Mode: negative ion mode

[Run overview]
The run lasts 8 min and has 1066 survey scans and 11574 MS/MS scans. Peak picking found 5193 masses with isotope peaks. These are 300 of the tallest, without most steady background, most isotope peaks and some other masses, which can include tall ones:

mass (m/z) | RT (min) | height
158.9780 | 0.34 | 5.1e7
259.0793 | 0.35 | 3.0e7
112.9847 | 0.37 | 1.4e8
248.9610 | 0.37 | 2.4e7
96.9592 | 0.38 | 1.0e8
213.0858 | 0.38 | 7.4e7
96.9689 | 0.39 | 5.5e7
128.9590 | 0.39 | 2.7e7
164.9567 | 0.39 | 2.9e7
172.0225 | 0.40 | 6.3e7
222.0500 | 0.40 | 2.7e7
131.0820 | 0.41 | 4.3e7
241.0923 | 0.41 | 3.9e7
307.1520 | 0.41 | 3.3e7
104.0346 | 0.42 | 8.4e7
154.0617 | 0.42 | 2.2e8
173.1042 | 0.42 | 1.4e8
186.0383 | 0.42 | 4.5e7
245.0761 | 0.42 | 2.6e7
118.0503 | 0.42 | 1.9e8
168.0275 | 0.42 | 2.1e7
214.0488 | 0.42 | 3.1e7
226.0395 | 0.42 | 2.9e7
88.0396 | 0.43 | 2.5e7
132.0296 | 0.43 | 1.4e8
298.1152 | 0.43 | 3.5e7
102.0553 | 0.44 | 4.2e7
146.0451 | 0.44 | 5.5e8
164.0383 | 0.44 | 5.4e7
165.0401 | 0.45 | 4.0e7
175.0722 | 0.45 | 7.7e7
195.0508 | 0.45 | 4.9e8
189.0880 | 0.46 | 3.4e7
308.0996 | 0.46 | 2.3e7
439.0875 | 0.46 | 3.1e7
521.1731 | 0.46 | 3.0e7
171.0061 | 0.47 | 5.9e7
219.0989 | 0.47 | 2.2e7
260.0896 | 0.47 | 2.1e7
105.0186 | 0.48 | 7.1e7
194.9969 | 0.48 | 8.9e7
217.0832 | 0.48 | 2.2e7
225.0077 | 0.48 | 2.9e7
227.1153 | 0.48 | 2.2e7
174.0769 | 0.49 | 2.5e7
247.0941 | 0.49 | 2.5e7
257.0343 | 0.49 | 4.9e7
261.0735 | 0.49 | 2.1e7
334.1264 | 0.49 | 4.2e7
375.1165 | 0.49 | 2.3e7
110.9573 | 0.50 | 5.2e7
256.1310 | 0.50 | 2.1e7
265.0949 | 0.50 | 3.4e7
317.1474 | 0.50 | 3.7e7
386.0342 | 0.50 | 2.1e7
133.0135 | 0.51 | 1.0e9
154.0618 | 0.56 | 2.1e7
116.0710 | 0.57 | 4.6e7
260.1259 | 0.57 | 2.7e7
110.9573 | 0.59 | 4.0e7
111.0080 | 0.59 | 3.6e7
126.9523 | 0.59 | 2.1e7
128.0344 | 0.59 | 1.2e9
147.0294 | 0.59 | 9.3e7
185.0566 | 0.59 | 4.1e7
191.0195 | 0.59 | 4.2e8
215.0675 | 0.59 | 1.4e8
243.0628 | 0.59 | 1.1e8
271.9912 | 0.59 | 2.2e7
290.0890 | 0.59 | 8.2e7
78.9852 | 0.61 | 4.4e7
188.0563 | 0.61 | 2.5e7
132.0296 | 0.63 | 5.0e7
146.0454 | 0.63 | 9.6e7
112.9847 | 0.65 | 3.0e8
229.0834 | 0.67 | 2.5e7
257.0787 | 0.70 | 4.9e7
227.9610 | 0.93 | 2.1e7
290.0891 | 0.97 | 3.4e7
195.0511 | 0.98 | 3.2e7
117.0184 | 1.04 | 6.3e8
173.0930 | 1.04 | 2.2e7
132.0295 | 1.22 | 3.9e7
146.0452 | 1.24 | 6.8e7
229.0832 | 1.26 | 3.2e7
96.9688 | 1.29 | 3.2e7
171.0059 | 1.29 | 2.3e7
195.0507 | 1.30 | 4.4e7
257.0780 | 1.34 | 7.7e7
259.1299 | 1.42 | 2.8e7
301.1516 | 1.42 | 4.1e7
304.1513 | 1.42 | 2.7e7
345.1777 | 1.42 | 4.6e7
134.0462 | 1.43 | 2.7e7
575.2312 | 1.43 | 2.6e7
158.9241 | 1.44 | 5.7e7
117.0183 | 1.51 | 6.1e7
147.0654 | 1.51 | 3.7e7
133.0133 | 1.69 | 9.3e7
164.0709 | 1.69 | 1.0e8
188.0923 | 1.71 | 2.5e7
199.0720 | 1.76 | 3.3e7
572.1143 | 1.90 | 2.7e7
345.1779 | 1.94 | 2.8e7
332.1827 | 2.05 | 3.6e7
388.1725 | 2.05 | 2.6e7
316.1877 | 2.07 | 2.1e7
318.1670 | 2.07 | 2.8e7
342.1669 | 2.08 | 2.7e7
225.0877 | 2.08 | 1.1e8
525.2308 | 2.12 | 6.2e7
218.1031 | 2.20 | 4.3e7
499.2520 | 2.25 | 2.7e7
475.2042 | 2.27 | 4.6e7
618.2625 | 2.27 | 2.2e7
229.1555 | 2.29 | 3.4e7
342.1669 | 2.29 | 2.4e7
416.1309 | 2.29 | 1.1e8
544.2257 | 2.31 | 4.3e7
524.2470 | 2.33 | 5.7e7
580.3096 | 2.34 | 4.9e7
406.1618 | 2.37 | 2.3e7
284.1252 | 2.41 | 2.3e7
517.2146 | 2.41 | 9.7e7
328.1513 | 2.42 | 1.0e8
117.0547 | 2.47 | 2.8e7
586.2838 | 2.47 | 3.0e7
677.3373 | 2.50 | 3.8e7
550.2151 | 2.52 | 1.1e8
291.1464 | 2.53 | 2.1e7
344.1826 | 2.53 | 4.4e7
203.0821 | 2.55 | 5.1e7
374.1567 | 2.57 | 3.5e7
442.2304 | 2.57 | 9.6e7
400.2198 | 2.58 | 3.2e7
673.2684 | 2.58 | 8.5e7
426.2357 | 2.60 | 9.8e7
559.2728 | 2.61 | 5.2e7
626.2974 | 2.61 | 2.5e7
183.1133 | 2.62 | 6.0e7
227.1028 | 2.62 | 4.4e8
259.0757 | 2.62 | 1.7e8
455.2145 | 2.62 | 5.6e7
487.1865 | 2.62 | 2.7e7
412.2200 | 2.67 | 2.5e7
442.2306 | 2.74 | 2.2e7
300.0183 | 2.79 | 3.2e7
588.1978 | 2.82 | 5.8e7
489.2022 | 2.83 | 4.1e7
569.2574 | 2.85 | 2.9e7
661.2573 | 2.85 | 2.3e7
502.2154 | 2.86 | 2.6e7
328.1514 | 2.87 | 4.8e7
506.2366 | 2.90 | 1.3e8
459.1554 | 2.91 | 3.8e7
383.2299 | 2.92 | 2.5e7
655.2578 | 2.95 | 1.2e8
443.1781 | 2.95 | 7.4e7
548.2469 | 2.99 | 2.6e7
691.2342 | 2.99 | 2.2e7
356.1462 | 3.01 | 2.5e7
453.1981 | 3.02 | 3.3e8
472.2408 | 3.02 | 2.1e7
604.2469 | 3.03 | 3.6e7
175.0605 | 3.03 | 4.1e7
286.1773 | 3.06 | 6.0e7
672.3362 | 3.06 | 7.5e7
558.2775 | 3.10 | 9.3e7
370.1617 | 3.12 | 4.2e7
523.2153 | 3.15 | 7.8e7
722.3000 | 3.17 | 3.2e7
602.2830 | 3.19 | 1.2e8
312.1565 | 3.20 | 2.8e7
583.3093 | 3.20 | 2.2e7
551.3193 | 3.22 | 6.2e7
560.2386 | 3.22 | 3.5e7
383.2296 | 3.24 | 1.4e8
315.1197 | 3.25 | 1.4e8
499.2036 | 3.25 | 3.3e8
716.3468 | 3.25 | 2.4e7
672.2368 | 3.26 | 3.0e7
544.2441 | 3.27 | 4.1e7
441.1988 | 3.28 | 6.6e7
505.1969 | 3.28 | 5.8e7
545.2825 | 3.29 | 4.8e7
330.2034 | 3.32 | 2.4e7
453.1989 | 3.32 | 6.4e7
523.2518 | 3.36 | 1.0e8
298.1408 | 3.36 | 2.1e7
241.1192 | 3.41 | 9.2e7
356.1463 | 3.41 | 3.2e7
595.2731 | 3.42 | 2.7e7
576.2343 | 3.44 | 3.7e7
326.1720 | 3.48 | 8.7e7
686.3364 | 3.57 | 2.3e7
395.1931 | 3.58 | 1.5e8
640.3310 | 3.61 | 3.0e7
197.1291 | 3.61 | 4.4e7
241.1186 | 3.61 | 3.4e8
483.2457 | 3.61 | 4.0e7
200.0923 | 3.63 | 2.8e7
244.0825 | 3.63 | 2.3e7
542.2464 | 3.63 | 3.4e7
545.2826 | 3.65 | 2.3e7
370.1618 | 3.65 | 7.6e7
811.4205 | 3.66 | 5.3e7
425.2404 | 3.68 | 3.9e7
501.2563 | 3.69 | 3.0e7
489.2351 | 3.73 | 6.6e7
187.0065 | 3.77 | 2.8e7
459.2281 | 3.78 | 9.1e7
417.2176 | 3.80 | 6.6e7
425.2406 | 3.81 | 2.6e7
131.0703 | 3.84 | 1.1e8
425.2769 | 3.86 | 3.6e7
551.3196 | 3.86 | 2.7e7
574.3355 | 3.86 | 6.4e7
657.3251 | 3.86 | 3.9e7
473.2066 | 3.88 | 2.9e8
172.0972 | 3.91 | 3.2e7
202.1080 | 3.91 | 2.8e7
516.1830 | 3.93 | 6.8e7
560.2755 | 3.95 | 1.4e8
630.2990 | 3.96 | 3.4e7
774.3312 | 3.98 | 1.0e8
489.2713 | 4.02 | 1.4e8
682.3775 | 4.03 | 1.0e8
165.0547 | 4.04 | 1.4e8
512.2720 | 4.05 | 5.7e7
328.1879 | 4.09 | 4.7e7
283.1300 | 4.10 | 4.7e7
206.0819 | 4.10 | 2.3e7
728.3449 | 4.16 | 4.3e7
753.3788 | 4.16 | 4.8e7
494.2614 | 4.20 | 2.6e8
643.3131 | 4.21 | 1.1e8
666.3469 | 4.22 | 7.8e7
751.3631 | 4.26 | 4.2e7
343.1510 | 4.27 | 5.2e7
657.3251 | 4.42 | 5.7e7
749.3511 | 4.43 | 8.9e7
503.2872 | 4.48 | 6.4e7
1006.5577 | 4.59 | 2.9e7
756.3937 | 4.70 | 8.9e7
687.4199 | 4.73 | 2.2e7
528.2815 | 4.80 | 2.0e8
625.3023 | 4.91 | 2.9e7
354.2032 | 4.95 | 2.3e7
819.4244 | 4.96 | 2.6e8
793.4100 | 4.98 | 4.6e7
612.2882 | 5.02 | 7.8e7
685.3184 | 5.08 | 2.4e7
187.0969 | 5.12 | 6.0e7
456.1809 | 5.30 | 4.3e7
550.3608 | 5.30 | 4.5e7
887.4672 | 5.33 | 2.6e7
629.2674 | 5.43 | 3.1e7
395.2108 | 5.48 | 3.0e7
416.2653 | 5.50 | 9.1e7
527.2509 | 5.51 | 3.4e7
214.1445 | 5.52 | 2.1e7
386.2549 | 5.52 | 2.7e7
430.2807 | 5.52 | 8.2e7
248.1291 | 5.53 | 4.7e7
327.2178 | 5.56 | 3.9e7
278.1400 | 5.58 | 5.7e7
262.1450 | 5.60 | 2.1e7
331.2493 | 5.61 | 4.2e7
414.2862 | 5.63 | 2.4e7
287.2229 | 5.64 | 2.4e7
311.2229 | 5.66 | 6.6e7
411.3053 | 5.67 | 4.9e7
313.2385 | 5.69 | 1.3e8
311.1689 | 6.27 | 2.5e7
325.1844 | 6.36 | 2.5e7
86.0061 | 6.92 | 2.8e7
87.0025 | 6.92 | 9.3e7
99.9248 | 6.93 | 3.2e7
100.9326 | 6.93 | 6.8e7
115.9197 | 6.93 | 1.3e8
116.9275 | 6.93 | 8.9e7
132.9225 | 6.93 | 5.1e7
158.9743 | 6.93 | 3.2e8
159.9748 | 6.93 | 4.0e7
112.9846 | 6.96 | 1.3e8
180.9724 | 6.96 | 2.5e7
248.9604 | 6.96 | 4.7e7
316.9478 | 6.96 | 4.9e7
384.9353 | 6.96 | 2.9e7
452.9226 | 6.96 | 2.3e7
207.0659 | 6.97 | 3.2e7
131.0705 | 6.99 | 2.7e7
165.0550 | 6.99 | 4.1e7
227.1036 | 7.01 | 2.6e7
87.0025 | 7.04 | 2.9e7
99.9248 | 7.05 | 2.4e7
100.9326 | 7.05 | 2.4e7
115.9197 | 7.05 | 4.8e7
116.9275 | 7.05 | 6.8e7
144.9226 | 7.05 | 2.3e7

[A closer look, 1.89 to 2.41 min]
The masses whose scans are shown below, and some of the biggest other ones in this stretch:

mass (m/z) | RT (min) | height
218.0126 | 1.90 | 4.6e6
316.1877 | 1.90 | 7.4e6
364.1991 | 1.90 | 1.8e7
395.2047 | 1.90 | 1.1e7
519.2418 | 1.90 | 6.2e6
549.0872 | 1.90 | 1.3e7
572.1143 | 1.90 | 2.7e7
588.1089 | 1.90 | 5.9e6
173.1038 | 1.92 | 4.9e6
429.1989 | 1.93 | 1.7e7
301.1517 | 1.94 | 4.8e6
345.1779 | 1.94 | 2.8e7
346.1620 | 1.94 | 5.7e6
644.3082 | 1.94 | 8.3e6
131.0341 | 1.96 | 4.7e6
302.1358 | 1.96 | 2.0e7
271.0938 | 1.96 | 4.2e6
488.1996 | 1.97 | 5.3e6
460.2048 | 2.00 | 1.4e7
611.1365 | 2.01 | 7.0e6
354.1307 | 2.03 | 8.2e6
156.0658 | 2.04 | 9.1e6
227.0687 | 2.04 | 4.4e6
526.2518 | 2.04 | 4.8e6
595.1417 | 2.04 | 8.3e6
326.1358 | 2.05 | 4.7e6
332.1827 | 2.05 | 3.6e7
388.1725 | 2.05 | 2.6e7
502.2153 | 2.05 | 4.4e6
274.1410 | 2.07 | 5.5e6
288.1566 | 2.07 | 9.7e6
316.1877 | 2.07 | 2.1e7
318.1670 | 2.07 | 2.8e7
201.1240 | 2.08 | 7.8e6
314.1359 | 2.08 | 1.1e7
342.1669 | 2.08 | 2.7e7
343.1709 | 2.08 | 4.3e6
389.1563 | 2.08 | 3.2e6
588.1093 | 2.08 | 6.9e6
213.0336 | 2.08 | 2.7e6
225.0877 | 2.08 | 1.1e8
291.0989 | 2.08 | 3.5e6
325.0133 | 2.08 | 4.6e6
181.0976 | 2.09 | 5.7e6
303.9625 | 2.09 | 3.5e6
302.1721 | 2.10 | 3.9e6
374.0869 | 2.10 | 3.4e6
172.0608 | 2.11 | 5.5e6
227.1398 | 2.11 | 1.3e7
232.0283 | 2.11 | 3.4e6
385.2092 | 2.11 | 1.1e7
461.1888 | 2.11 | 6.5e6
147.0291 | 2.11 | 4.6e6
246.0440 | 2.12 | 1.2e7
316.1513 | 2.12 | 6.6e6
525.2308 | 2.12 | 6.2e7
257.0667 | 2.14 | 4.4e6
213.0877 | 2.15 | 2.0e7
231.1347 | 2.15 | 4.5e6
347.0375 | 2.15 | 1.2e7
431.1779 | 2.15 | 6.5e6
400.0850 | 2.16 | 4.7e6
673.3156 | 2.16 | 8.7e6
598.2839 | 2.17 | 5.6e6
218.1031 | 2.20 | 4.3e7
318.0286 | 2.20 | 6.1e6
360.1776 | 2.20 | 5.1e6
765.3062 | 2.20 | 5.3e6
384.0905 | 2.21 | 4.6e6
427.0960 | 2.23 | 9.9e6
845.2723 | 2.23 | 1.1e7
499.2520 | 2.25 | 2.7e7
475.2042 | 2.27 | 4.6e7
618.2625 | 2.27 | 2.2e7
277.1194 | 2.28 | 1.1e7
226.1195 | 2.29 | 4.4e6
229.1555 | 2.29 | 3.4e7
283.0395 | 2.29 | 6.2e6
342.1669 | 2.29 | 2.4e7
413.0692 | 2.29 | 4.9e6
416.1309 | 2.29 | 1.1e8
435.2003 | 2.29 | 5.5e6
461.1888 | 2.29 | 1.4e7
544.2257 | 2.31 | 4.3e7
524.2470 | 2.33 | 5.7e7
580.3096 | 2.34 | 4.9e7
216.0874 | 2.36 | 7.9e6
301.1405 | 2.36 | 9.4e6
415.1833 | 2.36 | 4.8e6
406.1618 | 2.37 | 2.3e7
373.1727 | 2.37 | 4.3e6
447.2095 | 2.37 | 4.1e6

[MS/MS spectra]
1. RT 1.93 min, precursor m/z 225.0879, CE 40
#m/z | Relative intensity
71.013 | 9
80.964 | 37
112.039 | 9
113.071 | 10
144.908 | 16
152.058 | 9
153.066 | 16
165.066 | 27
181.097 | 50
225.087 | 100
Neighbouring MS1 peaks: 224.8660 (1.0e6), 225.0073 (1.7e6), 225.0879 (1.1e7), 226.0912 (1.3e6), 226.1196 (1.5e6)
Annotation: Composition C10H13N2O4-; not identified further.
Fragment ions: m/z 71.013 C3H3O2- | m/z 112.039 C5H6NO2- | m/z 113.071 C5H9N2O- | m/z 153.066 C7H9N2O2- (C3H4O2 lost) | m/z 165.066 C8H9N2O2- (C2H4O2 lost) | m/z 181.097 C9H13N2O2- (CO2 lost) | m/z 225.087 precursor

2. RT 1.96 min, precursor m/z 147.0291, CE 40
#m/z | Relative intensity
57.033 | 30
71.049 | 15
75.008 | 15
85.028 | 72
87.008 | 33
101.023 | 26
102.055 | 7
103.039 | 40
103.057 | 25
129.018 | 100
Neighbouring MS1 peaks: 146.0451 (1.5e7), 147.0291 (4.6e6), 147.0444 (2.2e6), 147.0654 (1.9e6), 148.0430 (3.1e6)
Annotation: Composition C5H7O5-; not identified further. Likely class: Fatty Acyls.
Fragment ions: m/z 57.033 C3H5O- (C2H2O4 lost) | m/z 75.008 C2H3O3- (C3H4O2 lost) | m/z 85.028 C4H5O2- (CH2O3 lost) | m/z 87.008 C3H3O3- (C2H4O2 lost) | m/z 101.023 C4H5O3- (CH2O2 lost) | m/z 103.039 C4H7O3- (CO2 lost) | m/z 129.018 C5H5O4- (H2O lost)

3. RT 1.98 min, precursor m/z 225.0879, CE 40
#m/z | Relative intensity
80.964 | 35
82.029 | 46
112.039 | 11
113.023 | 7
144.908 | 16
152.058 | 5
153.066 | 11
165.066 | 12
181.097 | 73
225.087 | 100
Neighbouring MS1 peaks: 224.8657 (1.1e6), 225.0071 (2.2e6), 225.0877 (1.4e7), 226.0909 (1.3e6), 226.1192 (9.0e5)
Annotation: Composition C10H13N2O4-; not identified further.
Fragment ions: m/z 82.029 C4H4NO- | m/z 112.039 C5H6NO2- | m/z 113.023 C5H5O3- | m/z 153.066 C7H9N2O2- (C3H4O2 lost) | m/z 165.066 C8H9N2O2- (C2H4O2 lost) | m/z 181.097 C9H13N2O2- (CO2 lost) | m/z 225.087 precursor

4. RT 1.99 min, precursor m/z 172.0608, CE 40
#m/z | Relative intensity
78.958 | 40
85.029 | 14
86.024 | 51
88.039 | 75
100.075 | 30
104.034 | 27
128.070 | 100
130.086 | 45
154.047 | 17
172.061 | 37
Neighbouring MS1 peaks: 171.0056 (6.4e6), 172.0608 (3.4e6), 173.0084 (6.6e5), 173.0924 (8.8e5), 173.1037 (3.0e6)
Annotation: Composition C7H10NO4-; not identified further.
Fragment ions: m/z 85.029 C4H5O2- (C3H5NO2 lost) | m/z 86.024 C3H4NO2- (C4H6O2 lost) | m/z 88.039 C3H6NO2- (C4H4O2 lost) | m/z 100.075 C5H10NO- (C2O3 lost) | m/z 104.034 C3H6NO3- (C4H4O lost) | m/z 128.070 C6H10NO2- (CO2 lost) | m/z 172.061 precursor

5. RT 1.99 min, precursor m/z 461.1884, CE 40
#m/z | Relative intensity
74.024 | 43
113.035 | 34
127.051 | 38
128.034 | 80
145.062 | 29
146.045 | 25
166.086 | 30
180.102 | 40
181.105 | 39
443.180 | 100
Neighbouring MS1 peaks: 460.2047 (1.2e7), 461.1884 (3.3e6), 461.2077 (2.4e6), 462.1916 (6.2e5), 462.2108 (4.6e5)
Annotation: Fragments with one fitting formula: 128.034 C5H6NO3-, 74.024 C2H4NO2-. Commonly read as 74.024 (glycinate), though other structures fit.

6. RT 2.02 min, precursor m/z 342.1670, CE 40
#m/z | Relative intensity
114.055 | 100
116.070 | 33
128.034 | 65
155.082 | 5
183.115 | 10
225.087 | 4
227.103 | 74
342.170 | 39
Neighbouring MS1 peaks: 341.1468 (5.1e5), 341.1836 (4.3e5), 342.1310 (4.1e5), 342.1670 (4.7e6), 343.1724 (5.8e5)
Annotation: Composition C15H24N3O6-; not identified further. Likely class: Carboxylic acids and derivatives.
Fragment ions: m/z 114.055 C5H8NO2- | m/z 116.070 C5H10NO2- | m/z 128.034 C5H6NO3- | m/z 155.082 C7H11N2O2- | m/z 225.087 C10H13N2O4- | m/z 227.103 C10H15N2O4-

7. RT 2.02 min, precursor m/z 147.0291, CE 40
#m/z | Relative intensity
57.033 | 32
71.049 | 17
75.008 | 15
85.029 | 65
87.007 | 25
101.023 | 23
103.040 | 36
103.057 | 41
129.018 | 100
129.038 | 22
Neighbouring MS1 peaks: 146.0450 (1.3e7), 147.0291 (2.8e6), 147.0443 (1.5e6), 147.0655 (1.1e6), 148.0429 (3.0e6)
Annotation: Composition C5H7O5-; not identified further. A better scan would help confirm this. The spectrum may be mixed.
Fragment ions: m/z 57.033 C3H5O- (C2H2O4 lost) | m/z 75.008 C2H3O3- (C3H4O2 lost) | m/z 85.029 C4H5O2- (CH2O3 lost) | m/z 87.007 C3H3O3- (C2H4O2 lost) | m/z 101.023 C4H5O3- (CH2O2 lost) | m/z 103.040 C4H7O3- (CO2 lost) | m/z 129.018 C5H5O4- (H2O lost)

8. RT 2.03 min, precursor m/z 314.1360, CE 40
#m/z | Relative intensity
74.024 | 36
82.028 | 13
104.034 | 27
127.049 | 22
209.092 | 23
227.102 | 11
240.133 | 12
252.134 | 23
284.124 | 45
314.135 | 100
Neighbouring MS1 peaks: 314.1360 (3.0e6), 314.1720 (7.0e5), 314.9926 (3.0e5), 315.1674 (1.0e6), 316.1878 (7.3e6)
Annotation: C13H20N3O6-; most likely C13H21N3O6 as [M-H]-. No structure assigned.
Fragment ions: m/z 74.024 C2H4NO2- | m/z 82.028 C4H4NO- | m/z 104.034 C3H6NO3- | m/z 127.049 C5H7N2O2- | m/z 209.092 C10H13N2O3- | m/z 227.102 C10H15N2O4- (C3H5NO2 lost) | m/z 240.133 C11H18N3O3- (C2H2O3 lost) | m/z 252.134 C12H18N3O3- (CH2O3 lost) | m/z 284.124 C12H18N3O5- (CH2O lost) | m/z 314.135 precursor
Possible structures for C13H21N3O6 [M-H]- (probability): CC(C)C(NC(=O)C1CCC(=O)N1)C(=O)NC(CO)C(=O)O (in silico) (0.17) | none of these (0.83)

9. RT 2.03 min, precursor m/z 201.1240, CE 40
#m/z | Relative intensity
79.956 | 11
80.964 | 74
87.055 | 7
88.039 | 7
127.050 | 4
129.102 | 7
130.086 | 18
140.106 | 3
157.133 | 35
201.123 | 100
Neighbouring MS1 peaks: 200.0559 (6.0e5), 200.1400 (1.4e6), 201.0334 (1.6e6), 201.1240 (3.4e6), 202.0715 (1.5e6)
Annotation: Composition C9H17N2O3-; not identified further. May be an in-source fragment.

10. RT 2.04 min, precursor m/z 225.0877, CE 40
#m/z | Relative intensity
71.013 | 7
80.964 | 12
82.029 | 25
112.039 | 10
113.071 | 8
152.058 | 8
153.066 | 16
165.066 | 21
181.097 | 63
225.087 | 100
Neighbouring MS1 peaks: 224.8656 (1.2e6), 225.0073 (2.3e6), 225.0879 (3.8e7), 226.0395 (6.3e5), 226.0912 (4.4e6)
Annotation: Composition C10H13N2O4-; not identified further.
Fragment ions: m/z 71.013 C3H3O2- | m/z 82.029 C4H4NO- | m/z 112.039 C5H6NO2- | m/z 113.071 C5H9N2O- | m/z 153.066 C7H9N2O2- (C3H4O2 lost) | m/z 165.066 C8H9N2O2- (C2H4O2 lost) | m/z 181.097 C9H13N2O2- (CO2 lost) | m/z 225.087 precursor

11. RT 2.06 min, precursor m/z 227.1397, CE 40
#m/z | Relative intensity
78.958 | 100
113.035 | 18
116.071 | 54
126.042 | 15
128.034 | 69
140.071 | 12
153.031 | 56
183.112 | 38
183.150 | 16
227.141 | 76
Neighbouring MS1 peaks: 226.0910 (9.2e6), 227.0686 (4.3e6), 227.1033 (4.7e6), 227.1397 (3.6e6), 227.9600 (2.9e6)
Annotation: Fragments with one fitting formula: 128.034 C5H6NO3-, 116.071 C5H10NO2-. The spectrum may be mixed.

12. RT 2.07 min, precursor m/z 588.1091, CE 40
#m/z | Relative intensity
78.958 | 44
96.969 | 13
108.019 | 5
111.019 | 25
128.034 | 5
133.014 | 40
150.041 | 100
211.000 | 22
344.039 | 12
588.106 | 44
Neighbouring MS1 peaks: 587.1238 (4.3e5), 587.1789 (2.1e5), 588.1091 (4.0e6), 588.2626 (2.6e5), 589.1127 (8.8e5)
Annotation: C19H23N7O13P-; most likely C19H24N7O13P as [M-H]-. No structure assigned.
Fragment ions: m/z 78.958 O3P- | m/z 96.969 H2O4P- | m/z 108.019 C4H2N3O- | m/z 111.019 C4H3N2O2- | m/z 128.034 C5H6NO3- | m/z 150.041 C5H4N5O- | m/z 588.106 precursor

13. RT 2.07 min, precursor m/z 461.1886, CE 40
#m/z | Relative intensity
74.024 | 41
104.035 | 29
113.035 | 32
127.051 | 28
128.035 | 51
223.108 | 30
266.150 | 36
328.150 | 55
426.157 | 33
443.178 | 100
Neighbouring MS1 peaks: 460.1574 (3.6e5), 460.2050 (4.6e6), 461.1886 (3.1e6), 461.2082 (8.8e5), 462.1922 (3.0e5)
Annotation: Fragments with one fitting formula: 104.035 C3H6NO3-, 74.024 C2H4NO2-. Commonly read as 74.024 (glycinate), though other structures fit. Candidate ion formulas, none certain: C18H29N4O10- 0.42; C27H29N2O3S- 0.10.

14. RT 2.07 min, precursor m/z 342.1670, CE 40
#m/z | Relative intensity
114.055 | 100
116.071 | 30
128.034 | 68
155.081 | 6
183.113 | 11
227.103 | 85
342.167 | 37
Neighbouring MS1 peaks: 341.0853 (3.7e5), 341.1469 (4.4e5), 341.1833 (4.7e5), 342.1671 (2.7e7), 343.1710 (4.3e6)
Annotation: Composition C15H24N3O6-; not identified further.
Fragment ions: m/z 114.055 C5H8NO2- | m/z 116.071 C5H10NO2- | m/z 128.034 C5H6NO3- | m/z 155.081 C7H11N2O2- | m/z 183.113 C9H15N2O2- | m/z 227.103 C10H15N2O4- | m/z 342.167 precursor

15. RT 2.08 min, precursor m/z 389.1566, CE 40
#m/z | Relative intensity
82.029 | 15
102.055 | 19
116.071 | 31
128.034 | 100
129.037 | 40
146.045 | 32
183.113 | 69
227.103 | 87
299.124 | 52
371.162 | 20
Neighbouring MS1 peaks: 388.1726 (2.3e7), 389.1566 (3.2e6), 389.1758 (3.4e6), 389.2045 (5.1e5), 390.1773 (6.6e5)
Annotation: Precursor loses C6H10O5 to 227.103. Fragments with one fitting formula: 128.034 C5H6NO3-, 116.071 C5H10NO2-, 102.055 C4H8NO2-, 82.029 C4H4NO-. The spectrum may be mixed.

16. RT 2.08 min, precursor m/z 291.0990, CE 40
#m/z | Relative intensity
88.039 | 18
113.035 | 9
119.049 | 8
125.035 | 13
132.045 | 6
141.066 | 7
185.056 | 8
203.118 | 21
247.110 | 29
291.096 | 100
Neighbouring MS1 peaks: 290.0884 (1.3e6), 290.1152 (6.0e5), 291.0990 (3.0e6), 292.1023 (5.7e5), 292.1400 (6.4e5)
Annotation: Fragments with one fitting formula: 88.039 C3H6NO2-.

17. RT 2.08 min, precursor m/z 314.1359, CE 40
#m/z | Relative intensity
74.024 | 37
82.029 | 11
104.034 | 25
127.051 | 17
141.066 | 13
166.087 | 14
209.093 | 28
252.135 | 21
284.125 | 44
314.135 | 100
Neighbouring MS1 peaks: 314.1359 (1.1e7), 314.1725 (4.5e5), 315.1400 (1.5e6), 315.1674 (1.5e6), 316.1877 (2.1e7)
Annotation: C13H20N3O6-; most likely C13H21N3O6 as [M-H]-. No structure assigned. Likely class: Polypeptides.
Fragment ions: m/z 74.024 C2H4NO2- | m/z 82.029 C4H4NO- | m/z 104.034 C3H6NO3- | m/z 127.051 C5H7N2O2- | m/z 141.066 C6H9N2O2- | m/z 166.087 C9H12NO2- | m/z 209.093 C10H13N2O3- | m/z 252.135 C12H18N3O3- (CH2O3 lost) | m/z 284.125 C12H18N3O5- (CH2O lost) | m/z 314.135 precursor
Possible structures for C13H21N3O6 [M-H]- (probability): CC(C)C(NC(=O)C1CCC(=O)N1)C(=O)NC(CO)C(=O)O (in silico) (0.17) | none of these (0.83)

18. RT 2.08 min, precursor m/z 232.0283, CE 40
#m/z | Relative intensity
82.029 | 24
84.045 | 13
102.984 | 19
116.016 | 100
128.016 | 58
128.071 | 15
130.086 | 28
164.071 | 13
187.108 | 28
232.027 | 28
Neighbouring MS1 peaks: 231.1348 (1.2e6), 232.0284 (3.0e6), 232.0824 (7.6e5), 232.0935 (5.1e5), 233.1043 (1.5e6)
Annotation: Precursor loses C5H7NO3 to 102.984. Candidate ion formulas, none certain: C8H10NO5S- 0.91. Top candidate: [M-H]- of C8H11NO5S. If C8H10NO5S-: fragments: 128.071 C6H10NO2-, 128.016 C5H6NOS-, 116.016 C4H6NOS-, 102.984 C3H3O2S-, 84.045 C4H6NO-, 82.029 C4H4NO-.

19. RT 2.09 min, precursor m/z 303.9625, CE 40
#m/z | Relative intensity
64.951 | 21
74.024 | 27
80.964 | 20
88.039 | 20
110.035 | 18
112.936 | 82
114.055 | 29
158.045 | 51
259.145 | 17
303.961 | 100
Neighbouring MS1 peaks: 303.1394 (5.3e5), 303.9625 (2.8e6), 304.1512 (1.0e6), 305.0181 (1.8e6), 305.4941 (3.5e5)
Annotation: Fragments with one fitting formula: 88.039 C3H6NO2-, 74.024 C2H4NO2-. Commonly read as 74.024 (glycinate), though other structures fit.

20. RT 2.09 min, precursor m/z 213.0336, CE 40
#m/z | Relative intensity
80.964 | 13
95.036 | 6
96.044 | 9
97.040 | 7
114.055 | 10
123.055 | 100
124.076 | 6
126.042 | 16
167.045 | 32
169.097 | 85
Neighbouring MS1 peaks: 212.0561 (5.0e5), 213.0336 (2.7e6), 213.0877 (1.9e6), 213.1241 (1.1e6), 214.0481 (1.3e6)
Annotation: Tentative composition C8H9N2O3S-. The spectrum may be mixed.
Fragment ions: m/z 80.964 HO3S- | m/z 96.044 C5H6NO- | m/z 97.040 C4H5N2O- | m/z 114.055 C5H8NO2- (C3HNOS lost) | m/z 123.055 C6H7N2O- (C2H2O2S lost) | m/z 167.045 C7H7N2O3- (CH2S lost)

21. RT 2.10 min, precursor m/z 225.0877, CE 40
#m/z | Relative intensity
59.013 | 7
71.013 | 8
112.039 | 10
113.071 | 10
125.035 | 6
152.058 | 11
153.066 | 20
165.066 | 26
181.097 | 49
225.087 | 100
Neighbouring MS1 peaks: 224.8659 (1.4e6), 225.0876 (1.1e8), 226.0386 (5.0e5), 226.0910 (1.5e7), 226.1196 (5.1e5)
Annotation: Composition C10H13N2O4-; not identified further.
Fragment ions: m/z 59.013 C2H3O2- | m/z 71.013 C3H3O2- | m/z 112.039 C5H6NO2- | m/z 113.071 C5H9N2O- | m/z 125.035 C5H5N2O2- | m/z 153.066 C7H9N2O2- (C3H4O2 lost) | m/z 165.066 C8H9N2O2- (C2H4O2 lost) | m/z 181.097 C9H13N2O2- (CO2 lost) | m/z 225.087 precursor

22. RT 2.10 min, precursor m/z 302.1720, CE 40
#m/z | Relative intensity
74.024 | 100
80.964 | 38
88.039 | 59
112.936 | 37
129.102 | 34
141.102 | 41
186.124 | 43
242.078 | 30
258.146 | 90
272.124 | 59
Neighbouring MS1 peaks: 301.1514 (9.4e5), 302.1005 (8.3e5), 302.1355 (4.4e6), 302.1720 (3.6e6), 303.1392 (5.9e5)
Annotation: Tentative composition C13H24N3O5-. The spectrum may be mixed.
Fragment ions: m/z 74.024 C2H4NO2- | m/z 88.039 C3H6NO2- | m/z 129.102 C6H13N2O- | m/z 141.102 C7H13N2O- | m/z 186.124 C8H16N3O2- | m/z 272.124 C11H18N3O5- (C2H6 lost)
Possible structures for C13H25N3O5 [M-H]- (probability): Leu-Thr-Ala, CC(C)CC(N)C(=O)NC(C(=O)NC(C)C(=O)O)C(C)O (0.07) | Ile-Thr-Ala, CCC(C)C(N)C(=O)NC(C(=O)NC(C)C(=O)O)C(C)O (0.06) | Ala-Leu-Thr, CC(C)CC(NC(=O)C(C)N)C(=O)NC(C(=O)O)C(C)O (0.05) | none of these (0.82)

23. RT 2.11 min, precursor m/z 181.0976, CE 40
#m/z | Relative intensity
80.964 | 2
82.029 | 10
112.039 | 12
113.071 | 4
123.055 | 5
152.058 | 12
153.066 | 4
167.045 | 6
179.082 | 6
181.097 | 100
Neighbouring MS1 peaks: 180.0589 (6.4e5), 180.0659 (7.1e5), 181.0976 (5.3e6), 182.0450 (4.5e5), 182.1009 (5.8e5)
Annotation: Elutes with scan 1, whose fragments include this mass, so it may be a piece broken off in the ion source. From this scan alone: Tentative composition C9H13N2O2-.
Fragment ions: m/z 82.029 C4H4NO- (C5H9NO lost) | m/z 112.039 C5H6NO2- (C4H7N lost) | m/z 113.071 C5H9N2O- (C4H4O lost) | m/z 123.055 C6H7N2O- (C3H6O lost) | m/z 153.066 C7H9N2O2- (C2H4 lost) | m/z 181.097 precursor

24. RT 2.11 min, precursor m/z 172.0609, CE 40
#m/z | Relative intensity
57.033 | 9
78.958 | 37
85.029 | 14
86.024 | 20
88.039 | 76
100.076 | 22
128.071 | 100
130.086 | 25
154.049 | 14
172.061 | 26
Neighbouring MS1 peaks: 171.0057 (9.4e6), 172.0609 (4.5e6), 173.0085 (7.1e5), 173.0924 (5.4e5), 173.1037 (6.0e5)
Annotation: Composition C7H10NO4-; not identified further.
Fragment ions: m/z 57.033 C3H5O- | m/z 85.029 C4H5O2- (C3H5NO2 lost) | m/z 86.024 C3H4NO2- (C4H6O2 lost) | m/z 88.039 C3H6NO2- (C4H4O2 lost) | m/z 100.076 C5H10NO- (C2O3 lost) | m/z 128.071 C6H10NO2- (CO2 lost) | m/z 154.049 C7H8NO3- (H2O lost) | m/z 172.061 precursor

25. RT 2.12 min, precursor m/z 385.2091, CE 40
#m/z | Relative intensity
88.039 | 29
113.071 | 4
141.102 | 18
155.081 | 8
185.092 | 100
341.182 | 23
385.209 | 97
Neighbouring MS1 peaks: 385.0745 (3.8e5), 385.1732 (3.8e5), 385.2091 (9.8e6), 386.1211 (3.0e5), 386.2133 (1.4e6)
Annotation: C17H29N4O6-; most likely C17H30N4O6 as [M-H]-. No structure assigned.
Fragment ions: m/z 88.039 C3H6NO2- | m/z 113.071 C5H9N2O- | m/z 141.102 C7H13N2O- | m/z 155.081 C7H11N2O2- | m/z 185.092 C8H13N2O3- | m/z 341.182 C15H25N4O5- (C2H4O lost) | m/z 385.209 precursor
Possible structures for C17H30N4O6 [M-H]- (probability): CC(NC(=O)C1CCCN1C(=O)C(NC(=O)C(N)C(C)C)C(C)O)C(=O)O (in silico) (0.14) | CC(NC(=O)C1CCCN1C(=O)C(NC(=O)C(N)C(C)O)C(C)C)C(=O)O (in silico) (0.05) | none of these (0.81)

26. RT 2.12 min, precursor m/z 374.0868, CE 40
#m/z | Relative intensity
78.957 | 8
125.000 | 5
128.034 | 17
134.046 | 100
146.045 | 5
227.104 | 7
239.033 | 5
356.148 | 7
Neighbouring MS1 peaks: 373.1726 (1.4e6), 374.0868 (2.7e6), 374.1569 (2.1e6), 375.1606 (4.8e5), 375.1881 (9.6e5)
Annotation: [M-H]- of C12H18N5O7P; a weak lead is CCOP(=O)(O)OCC1OC(n2cnc3c(N)ncnc32)C(O)C1O or something close to it. Likely class: Purine nucleotides. The spectrum may be mixed.
Fragment ions: m/z 78.957 O3P- | m/z 128.034 C5H6NO3-
Possible structures for C12H18N5O7P [M-H]- (probability): CCOP(=O)(O)OCC1OC(n2cnc3c(N)ncnc32)C(O)C1O (0.15) | CCOP(=O)(O)OC1C(CO)OC(n2cnc3c(N)ncnc32)C1O (in silico) (0.11) | CCOP(=O)(O)OC1C(O)C(CO)OC1n1cnc2c(N)ncnc21 (in silico) (0.04) | none of these (0.70)

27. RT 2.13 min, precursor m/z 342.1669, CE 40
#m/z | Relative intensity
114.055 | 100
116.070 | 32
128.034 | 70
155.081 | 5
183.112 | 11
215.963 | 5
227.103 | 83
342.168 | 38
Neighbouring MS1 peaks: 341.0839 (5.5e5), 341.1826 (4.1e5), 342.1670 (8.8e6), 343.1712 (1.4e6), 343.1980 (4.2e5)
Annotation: Composition C15H24N3O6-; not identified further.
Fragment ions: m/z 114.055 C5H8NO2- | m/z 116.070 C5H10NO2- | m/z 128.034 C5H6NO3- | m/z 155.081 C7H11N2O2- | m/z 183.112 C9H15N2O2- | m/z 227.103 C10H15N2O4-

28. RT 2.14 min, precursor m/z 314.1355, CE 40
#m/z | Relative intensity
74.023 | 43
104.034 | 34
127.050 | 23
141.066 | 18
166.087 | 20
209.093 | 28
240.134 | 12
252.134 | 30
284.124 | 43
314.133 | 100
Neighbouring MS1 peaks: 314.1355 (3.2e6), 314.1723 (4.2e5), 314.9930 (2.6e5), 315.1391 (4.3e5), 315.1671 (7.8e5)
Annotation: C13H20N3O6-; most likely C13H21N3O6 as [M-H]-. No structure assigned.
Fragment ions: m/z 74.023 C2H4NO2- | m/z 104.034 C3H6NO3- | m/z 127.050 C5H7N2O2- | m/z 141.066 C6H9N2O2- | m/z 166.087 C9H12NO2- | m/z 240.134 C11H18N3O3- (C2H2O3 lost) | m/z 252.134 C12H18N3O3- (CH2O3 lost) | m/z 284.124 C12H18N3O5- (CH2O lost) | m/z 314.133 precursor
Possible structures for C13H21N3O6 [M-H]- (probability): CC(C)C(NC(=O)C1CCC(=O)N1)C(=O)NC(CO)C(=O)O (in silico) (0.17) | none of these (0.83)

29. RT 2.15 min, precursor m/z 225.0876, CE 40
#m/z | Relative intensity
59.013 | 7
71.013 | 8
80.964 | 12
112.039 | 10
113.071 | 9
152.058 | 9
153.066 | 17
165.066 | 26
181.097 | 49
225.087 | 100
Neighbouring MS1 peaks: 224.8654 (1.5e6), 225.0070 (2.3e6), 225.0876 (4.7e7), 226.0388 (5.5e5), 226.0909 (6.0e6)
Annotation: Composition C10H13N2O4-; not identified further.
Fragment ions: m/z 59.013 C2H3O2- | m/z 71.013 C3H3O2- | m/z 112.039 C5H6NO2- | m/z 113.071 C5H9N2O- | m/z 153.066 C7H9N2O2- (C3H4O2 lost) | m/z 165.066 C8H9N2O2- (C2H4O2 lost) | m/z 181.097 C9H13N2O2- (CO2 lost) | m/z 225.087 precursor

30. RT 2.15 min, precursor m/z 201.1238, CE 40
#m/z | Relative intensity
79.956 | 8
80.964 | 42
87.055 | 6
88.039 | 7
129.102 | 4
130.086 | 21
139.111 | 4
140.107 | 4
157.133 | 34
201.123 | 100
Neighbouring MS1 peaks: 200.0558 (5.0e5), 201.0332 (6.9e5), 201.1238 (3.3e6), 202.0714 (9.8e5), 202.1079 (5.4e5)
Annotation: Composition C9H17N2O3-; not identified further. May be an in-source fragment.
Fragment ions: m/z 87.055 C3H7N2O- | m/z 88.039 C3H6NO2- | m/z 129.102 C6H13N2O- (C3H4O2 lost) | m/z 130.086 C6H12NO2- (C3H5NO lost) | m/z 140.107 C8H14NO- (CH3NO2 lost) | m/z 157.133 C8H17N2O- (CO2 lost) | m/z 201.123 precursor

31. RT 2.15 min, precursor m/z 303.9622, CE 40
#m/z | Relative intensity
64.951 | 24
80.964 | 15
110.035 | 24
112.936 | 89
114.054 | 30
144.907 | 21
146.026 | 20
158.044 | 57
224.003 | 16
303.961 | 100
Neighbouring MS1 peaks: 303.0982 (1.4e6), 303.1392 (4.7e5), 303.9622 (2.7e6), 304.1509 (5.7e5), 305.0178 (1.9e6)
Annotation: Precursor loses SO3 to 224.003.

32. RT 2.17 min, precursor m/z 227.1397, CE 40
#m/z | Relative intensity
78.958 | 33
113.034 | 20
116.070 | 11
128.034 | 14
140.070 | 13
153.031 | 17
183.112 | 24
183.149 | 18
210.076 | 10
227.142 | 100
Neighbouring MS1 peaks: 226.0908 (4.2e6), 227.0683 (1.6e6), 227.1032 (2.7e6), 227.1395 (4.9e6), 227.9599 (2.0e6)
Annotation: Precursor loses CO2 to 183.149. Fragments with one fitting formula: 128.034 C5H6NO3-, 116.070 C5H10NO2-.

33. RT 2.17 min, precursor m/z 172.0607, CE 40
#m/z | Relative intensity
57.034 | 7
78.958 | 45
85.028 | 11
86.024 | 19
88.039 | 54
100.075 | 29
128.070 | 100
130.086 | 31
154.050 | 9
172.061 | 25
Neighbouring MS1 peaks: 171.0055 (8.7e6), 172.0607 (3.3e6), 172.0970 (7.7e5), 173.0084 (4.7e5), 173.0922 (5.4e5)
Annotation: Composition C7H10NO4-; not identified further.
Fragment ions: m/z 57.034 C3H5O- | m/z 85.028 C4H5O2- (C3H5NO2 lost) | m/z 86.024 C3H4NO2- (C4H6O2 lost) | m/z 88.039 C3H6NO2- (C4H4O2 lost) | m/z 100.075 C5H10NO- (C2O3 lost) | m/z 128.070 C6H10NO2- (CO2 lost) | m/z 154.050 C7H8NO3- (H2O lost) | m/z 172.061 precursor

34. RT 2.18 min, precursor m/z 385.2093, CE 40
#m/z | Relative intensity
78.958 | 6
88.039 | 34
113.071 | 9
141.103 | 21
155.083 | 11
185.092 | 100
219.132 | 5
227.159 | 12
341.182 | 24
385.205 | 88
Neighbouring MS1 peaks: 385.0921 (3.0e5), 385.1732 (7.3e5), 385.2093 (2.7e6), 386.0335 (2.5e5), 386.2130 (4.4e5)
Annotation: C17H29N4O6-; most likely C17H30N4O6 as [M-H]-. No structure assigned.
Fragment ions: m/z 88.039 C3H6NO2- | m/z 113.071 C5H9N2O- | m/z 141.103 C7H13N2O- | m/z 185.092 C8H13N2O3- | m/z 219.132 C9H19N2O4- | m/z 341.182 C15H25N4O5- (C2H4O lost) | m/z 385.205 precursor
Possible structures for C17H30N4O6 [M-H]- (probability): CC(NC(=O)C1CCCN1C(=O)C(NC(=O)C(N)C(C)C)C(C)O)C(=O)O (in silico) (0.14) | CC(NC(=O)C1CCCN1C(=O)C(NC(=O)C(N)C(C)O)C(C)C)C(=O)O (in silico) (0.05) | none of these (0.81)

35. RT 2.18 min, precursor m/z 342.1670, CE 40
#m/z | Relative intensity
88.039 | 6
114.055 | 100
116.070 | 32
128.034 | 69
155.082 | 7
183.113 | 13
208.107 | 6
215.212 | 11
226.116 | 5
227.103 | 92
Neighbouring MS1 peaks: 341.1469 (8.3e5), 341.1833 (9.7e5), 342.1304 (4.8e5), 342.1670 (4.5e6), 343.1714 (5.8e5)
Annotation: Composition C15H24N3O6-; not identified further. Likely class: Carboxylic acids and derivatives.
Fragment ions: m/z 88.039 C3H6NO2- | m/z 114.055 C5H8NO2- | m/z 116.070 C5H10NO2- | m/z 128.034 C5H6NO3- | m/z 155.082 C7H11N2O2- | m/z 183.113 C9H15N2O2- | m/z 208.107 C10H14N3O2- | m/z 226.116 C10H16N3O3- | m/z 227.103 C10H15N2O4-

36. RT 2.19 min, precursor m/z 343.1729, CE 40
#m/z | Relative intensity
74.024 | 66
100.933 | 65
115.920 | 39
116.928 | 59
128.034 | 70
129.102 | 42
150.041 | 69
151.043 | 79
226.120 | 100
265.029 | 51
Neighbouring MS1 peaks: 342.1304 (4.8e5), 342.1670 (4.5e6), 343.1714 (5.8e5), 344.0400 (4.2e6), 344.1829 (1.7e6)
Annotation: Tentative composition C15H24N3O6-. The selected precursor is its M+1 isotope peak.

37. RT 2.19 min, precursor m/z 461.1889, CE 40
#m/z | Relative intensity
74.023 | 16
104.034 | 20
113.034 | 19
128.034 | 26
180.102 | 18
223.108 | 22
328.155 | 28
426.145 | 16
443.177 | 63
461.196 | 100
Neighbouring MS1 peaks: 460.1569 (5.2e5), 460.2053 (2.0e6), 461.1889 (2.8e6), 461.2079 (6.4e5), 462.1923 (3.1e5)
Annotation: Precursor loses H2O to 443.177. Fragments with one fitting formula: 128.034 C5H6NO3-, 113.034 C4H5N2O2-, 104.034 C3H6NO3-, 74.023 C2H4NO2-. Commonly read as 74.023 (glycinate), though other structures fit. Candidate ion formulas, none certain: C18H29N4O10- 0.49.

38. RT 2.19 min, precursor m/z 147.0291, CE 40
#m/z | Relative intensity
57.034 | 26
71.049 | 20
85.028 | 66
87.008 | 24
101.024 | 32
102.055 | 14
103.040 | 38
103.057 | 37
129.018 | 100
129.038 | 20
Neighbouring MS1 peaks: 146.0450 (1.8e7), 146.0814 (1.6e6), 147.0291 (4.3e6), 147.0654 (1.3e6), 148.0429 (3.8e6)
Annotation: Composition C5H7O5-; not identified further. Likely class: Fatty Acyls. A better scan would help confirm this.
Fragment ions: m/z 57.034 C3H5O- (C2H2O4 lost) | m/z 85.028 C4H5O2- (CH2O3 lost) | m/z 87.008 C3H3O3- (C2H4O2 lost) | m/z 101.024 C4H5O3- (CH2O2 lost) | m/z 103.040 C4H7O3- (CO2 lost) | m/z 129.018 C5H5O4- (H2O lost)

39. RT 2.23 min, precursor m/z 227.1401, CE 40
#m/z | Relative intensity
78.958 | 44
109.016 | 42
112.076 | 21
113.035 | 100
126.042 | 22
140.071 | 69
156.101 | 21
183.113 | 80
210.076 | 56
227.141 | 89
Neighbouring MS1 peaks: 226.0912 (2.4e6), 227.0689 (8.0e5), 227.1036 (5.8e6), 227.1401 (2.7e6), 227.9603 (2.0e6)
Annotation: Candidate ion formulas, none certain: C11H19N2O3- 0.83. If C11H19N2O3-: fragments: 183.113 C9H15N2O2-, 156.101 C8H14NO2-, 140.071 C7H10NO2-, 113.035 C4H5N2O2-, 112.076 C6H10NO-. The spectrum may be mixed.

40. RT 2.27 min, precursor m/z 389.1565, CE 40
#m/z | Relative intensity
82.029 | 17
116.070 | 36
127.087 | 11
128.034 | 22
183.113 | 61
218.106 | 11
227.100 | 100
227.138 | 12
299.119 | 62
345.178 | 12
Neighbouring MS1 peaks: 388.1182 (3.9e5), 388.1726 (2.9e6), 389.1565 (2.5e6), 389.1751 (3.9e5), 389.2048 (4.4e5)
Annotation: Precursor loses C6H10O5 to 227.100. Fragments with one fitting formula: 128.034 C5H6NO3-, 116.070 C5H10NO2-. Candidate ion formulas, none certain: C17H29N2O4S2- 0.12; C20H25N2O4S- 0.09.

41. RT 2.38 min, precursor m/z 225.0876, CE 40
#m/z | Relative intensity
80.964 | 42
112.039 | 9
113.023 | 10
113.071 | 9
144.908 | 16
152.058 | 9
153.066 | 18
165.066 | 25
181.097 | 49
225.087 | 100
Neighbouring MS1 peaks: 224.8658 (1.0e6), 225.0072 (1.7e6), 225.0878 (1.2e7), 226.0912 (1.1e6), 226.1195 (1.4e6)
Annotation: Composition C10H13N2O4-; not identified further.
Fragment ions: m/z 112.039 C5H6NO2- | m/z 113.023 C5H5O3- | m/z 113.071 C5H9N2O- | m/z 153.066 C7H9N2O2- (C3H4O2 lost) | m/z 165.066 C8H9N2O2- (C2H4O2 lost) | m/z 181.097 C9H13N2O2- (CO2 lost) | m/z 225.087 precursor

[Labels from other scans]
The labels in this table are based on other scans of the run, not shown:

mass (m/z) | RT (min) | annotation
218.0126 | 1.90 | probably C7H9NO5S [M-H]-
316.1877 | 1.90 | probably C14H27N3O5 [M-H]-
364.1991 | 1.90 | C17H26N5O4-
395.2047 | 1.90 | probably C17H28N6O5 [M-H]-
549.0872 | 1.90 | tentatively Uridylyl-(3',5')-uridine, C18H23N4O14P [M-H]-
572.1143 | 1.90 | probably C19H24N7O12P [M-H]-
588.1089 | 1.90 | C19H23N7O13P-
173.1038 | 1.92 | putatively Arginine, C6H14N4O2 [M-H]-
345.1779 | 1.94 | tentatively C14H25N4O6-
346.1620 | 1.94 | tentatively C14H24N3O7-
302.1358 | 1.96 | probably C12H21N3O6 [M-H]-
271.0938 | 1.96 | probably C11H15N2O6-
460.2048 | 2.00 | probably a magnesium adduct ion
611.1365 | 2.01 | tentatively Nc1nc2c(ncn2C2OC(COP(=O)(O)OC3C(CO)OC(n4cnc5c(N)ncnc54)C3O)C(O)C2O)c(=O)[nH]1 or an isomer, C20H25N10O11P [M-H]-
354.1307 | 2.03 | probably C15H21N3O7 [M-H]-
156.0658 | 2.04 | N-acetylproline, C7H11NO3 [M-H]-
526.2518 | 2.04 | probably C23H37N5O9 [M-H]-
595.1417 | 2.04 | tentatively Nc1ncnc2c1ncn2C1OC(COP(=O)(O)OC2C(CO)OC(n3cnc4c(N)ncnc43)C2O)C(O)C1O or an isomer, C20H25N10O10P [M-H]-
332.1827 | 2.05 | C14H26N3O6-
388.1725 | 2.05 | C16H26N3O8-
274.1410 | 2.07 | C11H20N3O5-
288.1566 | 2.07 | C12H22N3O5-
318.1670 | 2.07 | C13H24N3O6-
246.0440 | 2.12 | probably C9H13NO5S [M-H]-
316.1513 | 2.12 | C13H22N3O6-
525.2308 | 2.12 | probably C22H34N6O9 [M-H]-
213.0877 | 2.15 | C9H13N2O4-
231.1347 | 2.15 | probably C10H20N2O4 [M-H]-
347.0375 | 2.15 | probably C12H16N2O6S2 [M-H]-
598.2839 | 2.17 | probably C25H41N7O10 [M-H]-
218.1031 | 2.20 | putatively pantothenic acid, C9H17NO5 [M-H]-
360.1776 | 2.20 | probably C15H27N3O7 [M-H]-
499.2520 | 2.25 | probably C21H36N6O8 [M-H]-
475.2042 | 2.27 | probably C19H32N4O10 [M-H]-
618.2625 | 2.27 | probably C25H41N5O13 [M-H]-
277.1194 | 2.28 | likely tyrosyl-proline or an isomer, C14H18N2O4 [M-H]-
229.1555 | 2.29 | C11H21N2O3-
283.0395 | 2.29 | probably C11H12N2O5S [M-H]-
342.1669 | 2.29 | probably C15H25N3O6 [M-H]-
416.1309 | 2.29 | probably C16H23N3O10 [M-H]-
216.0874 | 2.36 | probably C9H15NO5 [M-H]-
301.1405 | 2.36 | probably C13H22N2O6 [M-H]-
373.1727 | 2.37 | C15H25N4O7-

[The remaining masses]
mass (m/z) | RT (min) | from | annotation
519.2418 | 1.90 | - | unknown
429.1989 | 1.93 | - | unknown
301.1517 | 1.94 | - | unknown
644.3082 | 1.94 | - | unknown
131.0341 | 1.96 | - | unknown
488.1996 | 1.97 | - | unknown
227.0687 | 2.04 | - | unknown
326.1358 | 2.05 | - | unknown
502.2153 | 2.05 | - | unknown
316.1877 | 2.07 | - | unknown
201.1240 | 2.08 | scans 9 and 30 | probably C9H17N2O3-
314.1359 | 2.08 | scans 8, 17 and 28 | probably C13H21N3O6 [M-H]-
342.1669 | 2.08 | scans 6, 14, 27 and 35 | C15H24N3O6-
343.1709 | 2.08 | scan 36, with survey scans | probably an isotope peak of 342.1669
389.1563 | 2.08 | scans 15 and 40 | unknown
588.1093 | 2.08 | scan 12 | probably C19H24N7O13P [M-H]-
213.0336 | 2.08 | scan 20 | tentatively C8H9N2O3S- (the spectrum may be mixed)
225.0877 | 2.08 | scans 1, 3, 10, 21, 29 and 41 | C10H13N2O4-
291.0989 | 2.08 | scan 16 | unknown
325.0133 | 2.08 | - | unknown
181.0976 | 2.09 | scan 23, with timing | C9H13N2O2-, probably an in-source fragment of the molecule that gives 225.0877 (C10H13N2O4-)
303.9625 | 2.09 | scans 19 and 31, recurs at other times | unknown (perhaps background, or a peak's tail)
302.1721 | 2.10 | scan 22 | tentatively C13H24N3O5- (the spectrum may be mixed)
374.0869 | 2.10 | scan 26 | tentatively CCOP(=O)(O)OCC1OC(n2cnc3c(N)ncnc32)C(O)C1O or an isomer, C12H18N5O7P [M-H]- (the spectrum may be mixed)
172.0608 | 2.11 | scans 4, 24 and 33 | C7H10NO4-
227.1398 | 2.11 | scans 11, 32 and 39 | unknown
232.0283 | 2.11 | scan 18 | unknown
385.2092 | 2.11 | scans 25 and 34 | probably C17H30N4O6 [M-H]-
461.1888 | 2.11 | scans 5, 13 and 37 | unknown
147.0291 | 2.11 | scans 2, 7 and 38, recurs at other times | C5H7O5- (perhaps background, or a peak's tail)
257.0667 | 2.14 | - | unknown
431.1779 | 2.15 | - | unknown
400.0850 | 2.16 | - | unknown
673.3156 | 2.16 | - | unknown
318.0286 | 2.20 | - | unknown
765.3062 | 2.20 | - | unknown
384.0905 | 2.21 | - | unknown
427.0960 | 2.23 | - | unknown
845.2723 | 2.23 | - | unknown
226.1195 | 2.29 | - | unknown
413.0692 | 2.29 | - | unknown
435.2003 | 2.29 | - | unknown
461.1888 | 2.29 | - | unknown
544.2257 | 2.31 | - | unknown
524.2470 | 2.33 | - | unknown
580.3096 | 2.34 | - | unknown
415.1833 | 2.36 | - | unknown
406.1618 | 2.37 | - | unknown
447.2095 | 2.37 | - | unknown